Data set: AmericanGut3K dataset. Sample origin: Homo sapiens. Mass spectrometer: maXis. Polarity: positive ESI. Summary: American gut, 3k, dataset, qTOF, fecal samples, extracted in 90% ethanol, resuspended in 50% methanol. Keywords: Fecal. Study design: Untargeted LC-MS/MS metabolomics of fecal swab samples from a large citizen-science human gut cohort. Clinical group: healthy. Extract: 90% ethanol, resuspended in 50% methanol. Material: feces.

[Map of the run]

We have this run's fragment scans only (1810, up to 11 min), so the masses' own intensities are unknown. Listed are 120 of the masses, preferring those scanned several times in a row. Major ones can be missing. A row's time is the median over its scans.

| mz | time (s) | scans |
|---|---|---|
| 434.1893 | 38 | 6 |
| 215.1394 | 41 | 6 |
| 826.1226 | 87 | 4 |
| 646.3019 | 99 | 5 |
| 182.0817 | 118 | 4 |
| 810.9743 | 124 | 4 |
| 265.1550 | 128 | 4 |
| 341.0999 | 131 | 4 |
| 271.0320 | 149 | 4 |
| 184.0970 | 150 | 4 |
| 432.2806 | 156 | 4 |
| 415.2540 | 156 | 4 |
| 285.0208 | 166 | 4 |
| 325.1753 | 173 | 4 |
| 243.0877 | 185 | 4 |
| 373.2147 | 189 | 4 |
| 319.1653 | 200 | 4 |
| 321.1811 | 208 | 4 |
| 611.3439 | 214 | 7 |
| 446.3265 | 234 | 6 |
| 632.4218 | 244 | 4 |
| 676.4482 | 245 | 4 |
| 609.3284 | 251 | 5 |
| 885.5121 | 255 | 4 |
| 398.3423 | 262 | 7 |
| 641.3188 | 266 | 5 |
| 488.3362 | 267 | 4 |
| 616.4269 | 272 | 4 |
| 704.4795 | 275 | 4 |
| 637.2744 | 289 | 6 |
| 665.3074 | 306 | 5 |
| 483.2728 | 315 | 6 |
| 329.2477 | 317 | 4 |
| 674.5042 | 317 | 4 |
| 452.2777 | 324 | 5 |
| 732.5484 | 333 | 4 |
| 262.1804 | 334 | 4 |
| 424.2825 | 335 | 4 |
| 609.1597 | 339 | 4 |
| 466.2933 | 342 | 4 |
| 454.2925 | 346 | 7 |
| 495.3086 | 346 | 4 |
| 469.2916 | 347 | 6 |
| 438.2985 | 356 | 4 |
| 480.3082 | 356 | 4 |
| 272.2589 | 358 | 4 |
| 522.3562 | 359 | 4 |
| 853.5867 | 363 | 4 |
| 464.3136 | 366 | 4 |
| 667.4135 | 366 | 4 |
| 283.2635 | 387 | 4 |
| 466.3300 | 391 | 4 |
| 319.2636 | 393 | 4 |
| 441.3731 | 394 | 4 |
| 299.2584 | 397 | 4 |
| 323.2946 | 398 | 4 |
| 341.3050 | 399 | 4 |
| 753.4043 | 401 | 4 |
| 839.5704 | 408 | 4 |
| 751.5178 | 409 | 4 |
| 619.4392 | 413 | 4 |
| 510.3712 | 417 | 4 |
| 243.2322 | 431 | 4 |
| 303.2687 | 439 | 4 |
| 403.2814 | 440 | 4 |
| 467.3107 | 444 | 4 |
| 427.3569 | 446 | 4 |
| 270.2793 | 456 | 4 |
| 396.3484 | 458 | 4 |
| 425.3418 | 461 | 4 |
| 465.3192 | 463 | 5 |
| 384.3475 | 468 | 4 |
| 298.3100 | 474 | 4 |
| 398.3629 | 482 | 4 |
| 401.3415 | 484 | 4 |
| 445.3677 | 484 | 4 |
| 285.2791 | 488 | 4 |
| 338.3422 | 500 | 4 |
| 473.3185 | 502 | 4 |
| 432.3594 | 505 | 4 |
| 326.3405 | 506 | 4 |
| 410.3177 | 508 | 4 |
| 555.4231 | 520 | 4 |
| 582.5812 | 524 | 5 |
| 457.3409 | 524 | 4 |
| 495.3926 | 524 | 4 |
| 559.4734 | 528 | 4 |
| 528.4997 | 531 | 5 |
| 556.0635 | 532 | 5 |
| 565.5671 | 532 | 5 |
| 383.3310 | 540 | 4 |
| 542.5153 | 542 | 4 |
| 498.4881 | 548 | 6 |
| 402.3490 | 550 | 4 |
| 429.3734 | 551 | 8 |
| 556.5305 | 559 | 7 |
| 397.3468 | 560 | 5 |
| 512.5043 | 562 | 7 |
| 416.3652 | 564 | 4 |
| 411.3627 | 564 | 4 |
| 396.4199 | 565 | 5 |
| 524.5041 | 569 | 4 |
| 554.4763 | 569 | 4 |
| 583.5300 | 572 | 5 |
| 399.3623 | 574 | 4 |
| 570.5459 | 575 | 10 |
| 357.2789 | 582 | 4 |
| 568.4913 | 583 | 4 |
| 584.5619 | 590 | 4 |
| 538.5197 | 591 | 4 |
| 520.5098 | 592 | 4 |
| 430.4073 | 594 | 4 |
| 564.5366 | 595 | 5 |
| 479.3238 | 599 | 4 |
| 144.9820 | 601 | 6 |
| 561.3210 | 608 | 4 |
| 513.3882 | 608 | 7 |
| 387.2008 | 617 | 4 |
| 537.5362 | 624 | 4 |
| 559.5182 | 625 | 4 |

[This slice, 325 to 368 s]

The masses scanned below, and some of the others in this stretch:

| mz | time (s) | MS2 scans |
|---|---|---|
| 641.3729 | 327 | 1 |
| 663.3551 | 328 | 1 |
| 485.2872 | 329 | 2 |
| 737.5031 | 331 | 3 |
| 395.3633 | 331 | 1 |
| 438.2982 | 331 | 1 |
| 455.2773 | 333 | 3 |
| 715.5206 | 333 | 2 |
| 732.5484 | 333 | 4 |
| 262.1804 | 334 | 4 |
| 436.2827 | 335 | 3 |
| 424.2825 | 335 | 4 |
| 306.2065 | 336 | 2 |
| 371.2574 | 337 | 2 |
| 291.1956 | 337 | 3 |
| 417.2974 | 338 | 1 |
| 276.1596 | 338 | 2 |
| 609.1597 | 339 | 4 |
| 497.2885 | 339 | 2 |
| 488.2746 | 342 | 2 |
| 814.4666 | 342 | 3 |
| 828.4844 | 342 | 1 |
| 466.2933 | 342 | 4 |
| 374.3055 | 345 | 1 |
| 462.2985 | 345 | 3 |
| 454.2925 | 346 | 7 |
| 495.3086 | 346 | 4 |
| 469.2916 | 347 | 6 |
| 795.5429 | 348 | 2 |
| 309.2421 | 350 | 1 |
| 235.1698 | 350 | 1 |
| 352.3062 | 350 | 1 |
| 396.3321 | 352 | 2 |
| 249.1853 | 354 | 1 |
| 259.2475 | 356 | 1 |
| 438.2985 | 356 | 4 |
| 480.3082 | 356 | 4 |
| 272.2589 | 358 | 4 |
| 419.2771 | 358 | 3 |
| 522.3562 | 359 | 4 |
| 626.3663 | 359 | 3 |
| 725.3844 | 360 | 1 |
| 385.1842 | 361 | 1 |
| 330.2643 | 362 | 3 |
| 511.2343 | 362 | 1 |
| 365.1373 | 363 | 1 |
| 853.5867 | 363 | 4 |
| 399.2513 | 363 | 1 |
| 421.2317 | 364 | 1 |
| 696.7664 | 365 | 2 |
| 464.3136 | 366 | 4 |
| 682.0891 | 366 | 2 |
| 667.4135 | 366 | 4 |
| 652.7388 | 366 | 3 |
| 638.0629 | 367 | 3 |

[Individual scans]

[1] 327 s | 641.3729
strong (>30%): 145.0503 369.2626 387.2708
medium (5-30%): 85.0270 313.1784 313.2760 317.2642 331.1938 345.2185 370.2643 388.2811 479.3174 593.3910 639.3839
Best ion formula, uncertain: C30H57O14+.
Chance of each structure for C30H56O14 [M+H]+: CCC(C)CCCCCCCCCCC(=O)OCC1OC(OCC(O)CO)C(O)C(OC2OC(CO)C(O)C(O)C2O)C1O 0.10; something else 0.90
Annotated peaks: 313.1784 C20H25O3+; 345.2185 C25H29O+; 369.2626 C21H37O5+; 387.2708 C21H39O6+; 479.3174 C24H47O9+

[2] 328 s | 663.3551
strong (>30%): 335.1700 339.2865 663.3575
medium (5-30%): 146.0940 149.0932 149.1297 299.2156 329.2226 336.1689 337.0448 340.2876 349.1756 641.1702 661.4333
Best ion formula, uncertain: C30H56NaO14+. This ion alone may not settle the call.
Annotated peaks: 149.0932 C8H14NaO+; 335.1700 C15H27O8+; 663.3575 precursor

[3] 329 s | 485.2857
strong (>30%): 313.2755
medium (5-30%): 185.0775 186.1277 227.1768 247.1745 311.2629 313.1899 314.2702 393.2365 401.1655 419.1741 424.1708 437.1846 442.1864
Best ion formula, uncertain: C22H46O9P+. This scan alone may not settle the call.

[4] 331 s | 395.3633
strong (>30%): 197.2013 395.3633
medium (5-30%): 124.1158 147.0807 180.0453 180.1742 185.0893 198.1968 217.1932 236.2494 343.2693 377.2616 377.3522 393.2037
Best ion formula, uncertain: C24H47N2O2+. This scan alone may not settle the call.

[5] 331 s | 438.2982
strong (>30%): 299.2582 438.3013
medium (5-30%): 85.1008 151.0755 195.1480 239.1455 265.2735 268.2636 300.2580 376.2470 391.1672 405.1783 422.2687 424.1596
Best ion formula, uncertain: C26H41NNaO3+. This ion alone may not settle the call.
Annotated peaks: 85.1008 C6H13+; 151.0755 C9H11O2+; 268.2636 C17H34NO+; 299.2582 C18H35O3+; 438.3013 precursor

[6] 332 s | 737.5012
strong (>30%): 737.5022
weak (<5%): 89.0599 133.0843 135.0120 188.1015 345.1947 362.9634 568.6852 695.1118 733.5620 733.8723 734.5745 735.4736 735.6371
The ion is C36H74NaO13+. This ion alone may not settle the call.

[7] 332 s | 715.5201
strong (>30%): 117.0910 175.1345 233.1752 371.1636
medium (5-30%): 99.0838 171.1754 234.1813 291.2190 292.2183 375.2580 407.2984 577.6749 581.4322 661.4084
[M+H]+ of C36H74O13, probably PPG (12), CC(O)COC(C)COC(C)COC(C)COC(C)COC(C)COC(C)COC(C)COC(C)COC(C)COC(C)COC(C)CO.

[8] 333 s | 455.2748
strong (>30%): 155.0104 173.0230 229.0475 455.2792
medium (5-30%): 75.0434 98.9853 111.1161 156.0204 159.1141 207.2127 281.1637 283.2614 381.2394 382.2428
A weak lead: LPG O-15:1, C21H43O8P, [M+H]+. This scan alone may not settle the call.
Annotated peaks: 75.0434 C3H7O2+; 111.1161 C8H15+; 155.0104 C3H8O5P+; 229.0475 C6H14O7P+; 283.2614 C18H35O2+; 381.2394 C18H38O6P+; 455.2792 precursor

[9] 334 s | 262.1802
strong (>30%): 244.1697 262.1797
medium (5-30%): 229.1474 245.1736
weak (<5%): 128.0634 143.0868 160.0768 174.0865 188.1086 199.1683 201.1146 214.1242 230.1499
Best ion formula, uncertain: C16H24NO2+. This scan alone may not settle the call.

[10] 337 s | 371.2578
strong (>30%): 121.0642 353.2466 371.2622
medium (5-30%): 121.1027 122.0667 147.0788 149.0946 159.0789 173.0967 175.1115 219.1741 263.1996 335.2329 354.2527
The ion is C24H35O3+. Likely class: Steroids and steroid derivatives. May be an in-source fragment.
Annotated peaks: 121.0642 C8H9O+; 173.0967 C12H13O+; 175.1115 C12H15O+; 219.1741 C15H23O+; 263.1996 C17H27O2+; 353.2466 C24H33O2+

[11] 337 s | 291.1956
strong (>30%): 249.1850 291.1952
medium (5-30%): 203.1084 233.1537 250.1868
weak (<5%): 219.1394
The ion is C18H27O3+.
Chance of each structure: COC(=O)CC(O)c1cc(C(C)(C)C)c(O)c(C(C)(C)C)c1 as [M+H-H2O]+ 0.08; 1-(3,5-ditert-butyl-4-hydroxyphenyl)butane-1,3-dione, CC(=O)CC(=O)c1cc(C(C)(C)C)c(O)c(C(C)(C)C)c1 as [M+H]+ 0.05; something else 0.87
Annotated peaks: 233.1537 C15H21O2+; 249.1850 C16H25O2+; 291.1952 precursor

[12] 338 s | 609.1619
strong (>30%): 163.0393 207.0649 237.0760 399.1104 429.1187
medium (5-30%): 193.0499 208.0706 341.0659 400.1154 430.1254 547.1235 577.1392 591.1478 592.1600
C31H29O13+; most likely C31H28O13 as [M+H]+. No structure assigned.
Annotated peaks: 163.0393 C9H7O3+; 193.0499 C10H9O4+; 207.0649 C11H11O4+; 237.0760 C12H13O5+; 341.0659 C18H13O7+; 429.1187 C22H21O9+; 430.1254 C22H22O9+•; 547.1235 C29H23O11+; 591.1478 C31H27O12+

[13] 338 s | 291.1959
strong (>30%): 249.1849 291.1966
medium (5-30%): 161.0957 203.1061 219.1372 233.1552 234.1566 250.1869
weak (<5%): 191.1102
The ion is C18H27O3+.
Chance of each structure: COC(=O)CC(O)c1cc(C(C)(C)C)c(O)c(C(C)(C)C)c1 as [M+H-H2O]+ 0.08; 1-(3,5-ditert-butyl-4-hydroxyphenyl)butane-1,3-dione, CC(=O)CC(=O)c1cc(C(C)(C)C)c(O)c(C(C)(C)C)c1 as [M+H]+ 0.05; something else 0.87
Annotated peaks: 161.0957 C11H13O+; 203.1061 C13H15O2+; 219.1372 C14H19O2+; 249.1849 C16H25O2+; 291.1966 precursor

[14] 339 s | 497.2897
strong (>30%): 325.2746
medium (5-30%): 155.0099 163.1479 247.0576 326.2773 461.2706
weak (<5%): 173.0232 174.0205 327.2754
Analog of LPG 16:0; mass difference +12.0000, +C. Formula C23H45O9P, [M+H]+. The formula is firmer than the structure.
Annotated peaks: 155.0099 C3H8O5P+; 247.0576 C6H16O8P+; 325.2746 C20H37O3+

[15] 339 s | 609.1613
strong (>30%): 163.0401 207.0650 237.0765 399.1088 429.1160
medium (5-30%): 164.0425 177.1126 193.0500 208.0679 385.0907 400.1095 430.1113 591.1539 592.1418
C31H29O13+; most likely C31H28O13 as [M+H]+. No structure assigned.
Annotated peaks: 177.1126 C8H17O4+; 193.0500 C10H9O4+; 207.0650 C11H11O4+; 237.0765 C12H13O5+; 385.0907 C20H17O8+; 399.1088 C21H19O8+; 429.1160 C22H21O9+; 430.1113 C18H22O12+•

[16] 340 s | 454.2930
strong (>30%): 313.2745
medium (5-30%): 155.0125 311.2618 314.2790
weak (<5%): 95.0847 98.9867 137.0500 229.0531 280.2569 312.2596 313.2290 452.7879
Lipid: LPE 16:0 (C21H44NO7P, [M+H]+). The spectrum gives chain length, not branching or attachment site.
Annotated peaks: 95.0847 C7H11+; 313.2745 C19H37O3+

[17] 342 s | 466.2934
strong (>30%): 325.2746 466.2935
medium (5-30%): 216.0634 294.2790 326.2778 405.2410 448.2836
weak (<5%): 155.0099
lysophosphatidylethanolamine; LPE 17:1; C22H44NO7P; [M+H]+. Double-bond position and branching are not determined.
Annotated peaks: 155.0099 C3H8O5P+; 216.0634 C5H15NO6P+; 294.2790 C19H36NO+; 325.2746 C20H37O3+; 405.2410 C20H38O6P+; 448.2836 C22H43NO6P+; 466.2935 precursor

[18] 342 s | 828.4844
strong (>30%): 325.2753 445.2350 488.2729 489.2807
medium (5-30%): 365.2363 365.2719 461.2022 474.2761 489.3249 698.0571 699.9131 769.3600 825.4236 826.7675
No confident match or formula.

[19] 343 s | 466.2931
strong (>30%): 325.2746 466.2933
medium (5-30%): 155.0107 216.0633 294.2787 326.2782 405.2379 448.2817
[M+H]+ of LPE 17:1, C22H44NO7P (rule-based lipid annotation).
Annotated peaks: 155.0107 C3H8O5P+; 216.0633 C5H15NO6P+; 294.2787 C19H36NO+; 325.2746 C20H37O3+; 405.2379 C20H38O6P+; 448.2817 C22H43NO6P+; 466.2933 precursor

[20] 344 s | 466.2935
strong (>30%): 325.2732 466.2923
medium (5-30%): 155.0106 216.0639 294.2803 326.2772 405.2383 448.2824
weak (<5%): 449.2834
LPE 17:1, C22H44NO7P, [M+H]+; lysophosphatidylethanolamine by its class-specific fragments.
Annotated peaks: 155.0106 C3H8O5P+; 294.2803 C19H36NO+; 325.2732 C20H37O3+; 405.2383 C20H38O6P+; 448.2824 C22H43NO6P+; 466.2923 precursor

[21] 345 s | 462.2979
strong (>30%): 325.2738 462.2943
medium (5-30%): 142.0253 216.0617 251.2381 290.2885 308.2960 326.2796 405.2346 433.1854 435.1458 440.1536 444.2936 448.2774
No annotation.

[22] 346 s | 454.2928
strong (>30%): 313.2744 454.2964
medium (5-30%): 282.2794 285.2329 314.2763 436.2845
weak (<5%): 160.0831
LPE 16:0, C21H44NO7P, [M+H]+; lysophosphatidylethanolamine by its class-specific fragments.
Annotated peaks: 282.2794 C18H36NO+; 313.2744 C19H37O3+; 454.2964 precursor

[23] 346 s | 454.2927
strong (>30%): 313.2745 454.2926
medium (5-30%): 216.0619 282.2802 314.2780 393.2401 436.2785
LPE 16:0, C21H44NO7P, [M+H]+; lysophosphatidylethanolamine by its class-specific fragments.
Annotated peaks: 216.0619 C5H15NO6P+; 282.2802 C18H36NO+; 313.2745 C19H37O3+; 393.2401 C19H38O6P+; 436.2785 C21H43NO6P+; 454.2926 precursor

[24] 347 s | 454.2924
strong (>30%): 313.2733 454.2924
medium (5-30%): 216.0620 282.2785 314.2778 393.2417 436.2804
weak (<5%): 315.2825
Fragments are those of a lysophosphatidylethanolamine. Mass fits LPE 16:0, C21H44NO7P, as [M+H]+. The spectrum gives chain length, not branching or attachment site.
Annotated peaks: 216.0620 C5H15NO6P+; 282.2785 C18H36NO+; 313.2733 C19H37O3+; 393.2417 C19H38O6P+; 436.2804 C21H43NO6P+; 454.2924 precursor

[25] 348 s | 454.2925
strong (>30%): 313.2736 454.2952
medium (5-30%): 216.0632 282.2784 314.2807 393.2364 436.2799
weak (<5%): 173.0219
Level 3: LPE 16:0 | C21H44NO7P | [M+H]+.
Annotated peaks: 216.0632 C5H15NO6P+; 282.2784 C18H36NO+; 313.2736 C19H37O3+; 436.2799 C21H43NO6P+; 454.2952 precursor

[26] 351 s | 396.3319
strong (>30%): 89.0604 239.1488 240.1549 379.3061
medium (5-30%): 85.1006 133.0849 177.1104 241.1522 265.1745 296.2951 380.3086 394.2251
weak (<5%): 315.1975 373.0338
C20H46NO6+; most likely C20H42O6 as [M+NH4]+. No structure assigned. Likely class: Organooxygen compounds.
Chance of each structure for C20H42O6 [M+NH4]+: 2-[2-[2-[2-(2-decoxyethoxy)ethoxy]ethoxy]ethoxy]ethanol, CCCCCCCCCCOCCOCCOCCOCCOCCO 0.35; CC(C)CCCCCCCOCCOCCOCCOCCOCCO 0.11; CCCCCCC(C)CCOCCOCCOCCOCCOCCO 0.05; CCCCC(C)CCCCOCCOCCOCCOCCOCCO 0.05; CCCCCCCC(C)COCCOCCOCCOCCOCCO 0.05; something else 0.39
Annotated peaks: 85.1006 C6H13+; 89.0604 C4H9O2+; 133.0849 C6H13O3+; 239.1488 C10H23O6+; 296.2951 C19H38NO+; 379.3061 C20H43O6+

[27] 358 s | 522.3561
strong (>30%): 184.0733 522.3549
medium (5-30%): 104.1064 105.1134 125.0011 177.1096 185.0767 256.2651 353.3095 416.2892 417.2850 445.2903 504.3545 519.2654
LPC 18:1, C26H52NO7P, [M+H]+; lysophosphatidylcholine by its class-specific fragments.
Annotated peaks: 104.1064 C5H14NO+; 184.0733 C5H15NO4P+; 416.2892 C22H43NO4P+; 522.3549 precursor

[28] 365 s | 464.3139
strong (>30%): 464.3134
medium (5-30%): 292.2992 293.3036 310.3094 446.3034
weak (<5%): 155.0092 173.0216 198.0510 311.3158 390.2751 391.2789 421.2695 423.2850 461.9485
C23H47NO6P+; most likely C23H46NO6P as [M+H]+. No structure assigned. Likely class: Glycerophospholipids.
Chance of each structure for C23H46NO6P [M+H]+: CCCCCC=CCC=CCCCCCCCCNCCOP(=O)(O)OCC(O)CO (in silico) 0.14; something else 0.86
Annotated peaks: 155.0092 C3H8O5P+; 173.0216 C3H10O6P+; 198.0510 C5H13NO5P+; 292.2992 C20H38N+; 310.3094 C20H40NO+; 390.2751 C20H41NO4P+; 421.2695 C21H42O6P+; 423.2850 C21H44O6P+; 446.3034 C23H45NO5P+; 464.3134 precursor

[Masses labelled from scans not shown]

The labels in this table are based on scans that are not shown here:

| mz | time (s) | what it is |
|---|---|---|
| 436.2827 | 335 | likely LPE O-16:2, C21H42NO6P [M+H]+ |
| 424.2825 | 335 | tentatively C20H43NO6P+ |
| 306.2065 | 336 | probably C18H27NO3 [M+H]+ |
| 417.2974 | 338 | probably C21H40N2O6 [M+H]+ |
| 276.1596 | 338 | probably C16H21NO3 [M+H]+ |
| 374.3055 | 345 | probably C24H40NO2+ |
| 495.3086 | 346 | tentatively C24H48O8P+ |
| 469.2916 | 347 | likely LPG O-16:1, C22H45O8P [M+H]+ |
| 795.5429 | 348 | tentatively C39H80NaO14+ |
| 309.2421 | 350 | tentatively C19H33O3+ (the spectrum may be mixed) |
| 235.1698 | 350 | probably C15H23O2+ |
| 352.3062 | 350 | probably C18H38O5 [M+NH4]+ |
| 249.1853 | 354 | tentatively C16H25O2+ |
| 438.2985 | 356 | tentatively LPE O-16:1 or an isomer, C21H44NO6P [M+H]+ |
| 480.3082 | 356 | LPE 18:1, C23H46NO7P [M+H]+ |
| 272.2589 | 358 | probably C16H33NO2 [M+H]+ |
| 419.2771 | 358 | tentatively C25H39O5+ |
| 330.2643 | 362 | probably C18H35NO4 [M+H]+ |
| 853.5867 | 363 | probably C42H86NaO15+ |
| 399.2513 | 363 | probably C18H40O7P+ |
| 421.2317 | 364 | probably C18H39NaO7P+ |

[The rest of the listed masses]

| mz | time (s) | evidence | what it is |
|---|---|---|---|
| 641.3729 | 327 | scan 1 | tentatively C30H57O14+ |
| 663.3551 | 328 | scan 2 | tentatively C30H56NaO14+ |
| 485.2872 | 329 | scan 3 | tentatively C22H46O9P+ |
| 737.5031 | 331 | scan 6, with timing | probably [M+Na]+ of the molecule that gives 715.5206 (likely PPG (12)), usually a lab contaminant |
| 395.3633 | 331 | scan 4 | tentatively C24H47N2O2+ |
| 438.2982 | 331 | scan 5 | tentatively C26H41NNaO3+ |
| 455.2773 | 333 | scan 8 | tentatively LPG O-15:1, C21H43O8P [M+H]+ |
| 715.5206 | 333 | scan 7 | likely PPG (12), C36H74O13 [M+H]+, usually a lab contaminant |
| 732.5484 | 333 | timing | probably [M+NH4]+ of the molecule that gives 715.5206 (likely PPG (12)), usually a lab contaminant |
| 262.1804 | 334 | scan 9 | tentatively C16H24NO2+ |
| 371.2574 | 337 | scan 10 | C24H35O3+ |
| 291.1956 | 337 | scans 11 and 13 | C18H27O3+ |
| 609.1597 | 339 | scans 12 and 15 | probably C31H28O13 [M+H]+ |
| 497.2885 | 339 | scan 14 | probably C23H45O9P [M+H]+ |
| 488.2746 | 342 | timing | probably [M+Na]+ of the molecule that gives 466.2933 (LPE 17:1) |
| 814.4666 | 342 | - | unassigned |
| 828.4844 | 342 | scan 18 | unassigned |
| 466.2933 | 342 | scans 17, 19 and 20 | LPE 17:1, C22H44NO7P [M+H]+ |
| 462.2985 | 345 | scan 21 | unassigned |
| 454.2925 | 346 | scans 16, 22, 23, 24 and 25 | LPE 16:0, C21H44NO7P [M+H]+ |
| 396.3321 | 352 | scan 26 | probably C20H42O6 [M+NH4]+ |
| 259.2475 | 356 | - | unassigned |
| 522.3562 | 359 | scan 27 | LPC 18:1, C26H52NO7P [M+H]+ |
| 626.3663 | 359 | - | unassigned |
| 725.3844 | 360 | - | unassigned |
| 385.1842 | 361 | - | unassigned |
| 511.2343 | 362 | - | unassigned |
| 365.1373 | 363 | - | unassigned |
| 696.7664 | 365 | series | probably an ethoxylated polymer, in a series 44.026 Da apart in neutral mass |
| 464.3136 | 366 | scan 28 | probably C23H46NO6P [M+H]+ |
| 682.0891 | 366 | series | probably an ethoxylated polymer, in a series 44.026 Da apart in neutral mass |
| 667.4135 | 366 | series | probably an ethoxylated polymer, in a series 44.026 Da apart in neutral mass |
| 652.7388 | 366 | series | probably an ethoxylated polymer, in a series 44.026 Da apart in neutral mass |
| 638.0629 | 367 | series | probably an ethoxylated polymer, in a series 44.026 Da apart in neutral mass |

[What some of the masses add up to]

- At 333 s, 3 masses probably come from one molecule, likely PPG (12) (C36H74O13), usually a lab contaminant: 715.5206 [M+H]+, 737.5031 [M+Na]+ and 732.5484 [M+NH4]+.
- At 342 s, 2 masses probably come from one molecule, LPE 17:1 (C22H44NO7P): 466.2933 [M+H]+ and 488.2746 [M+Na]+.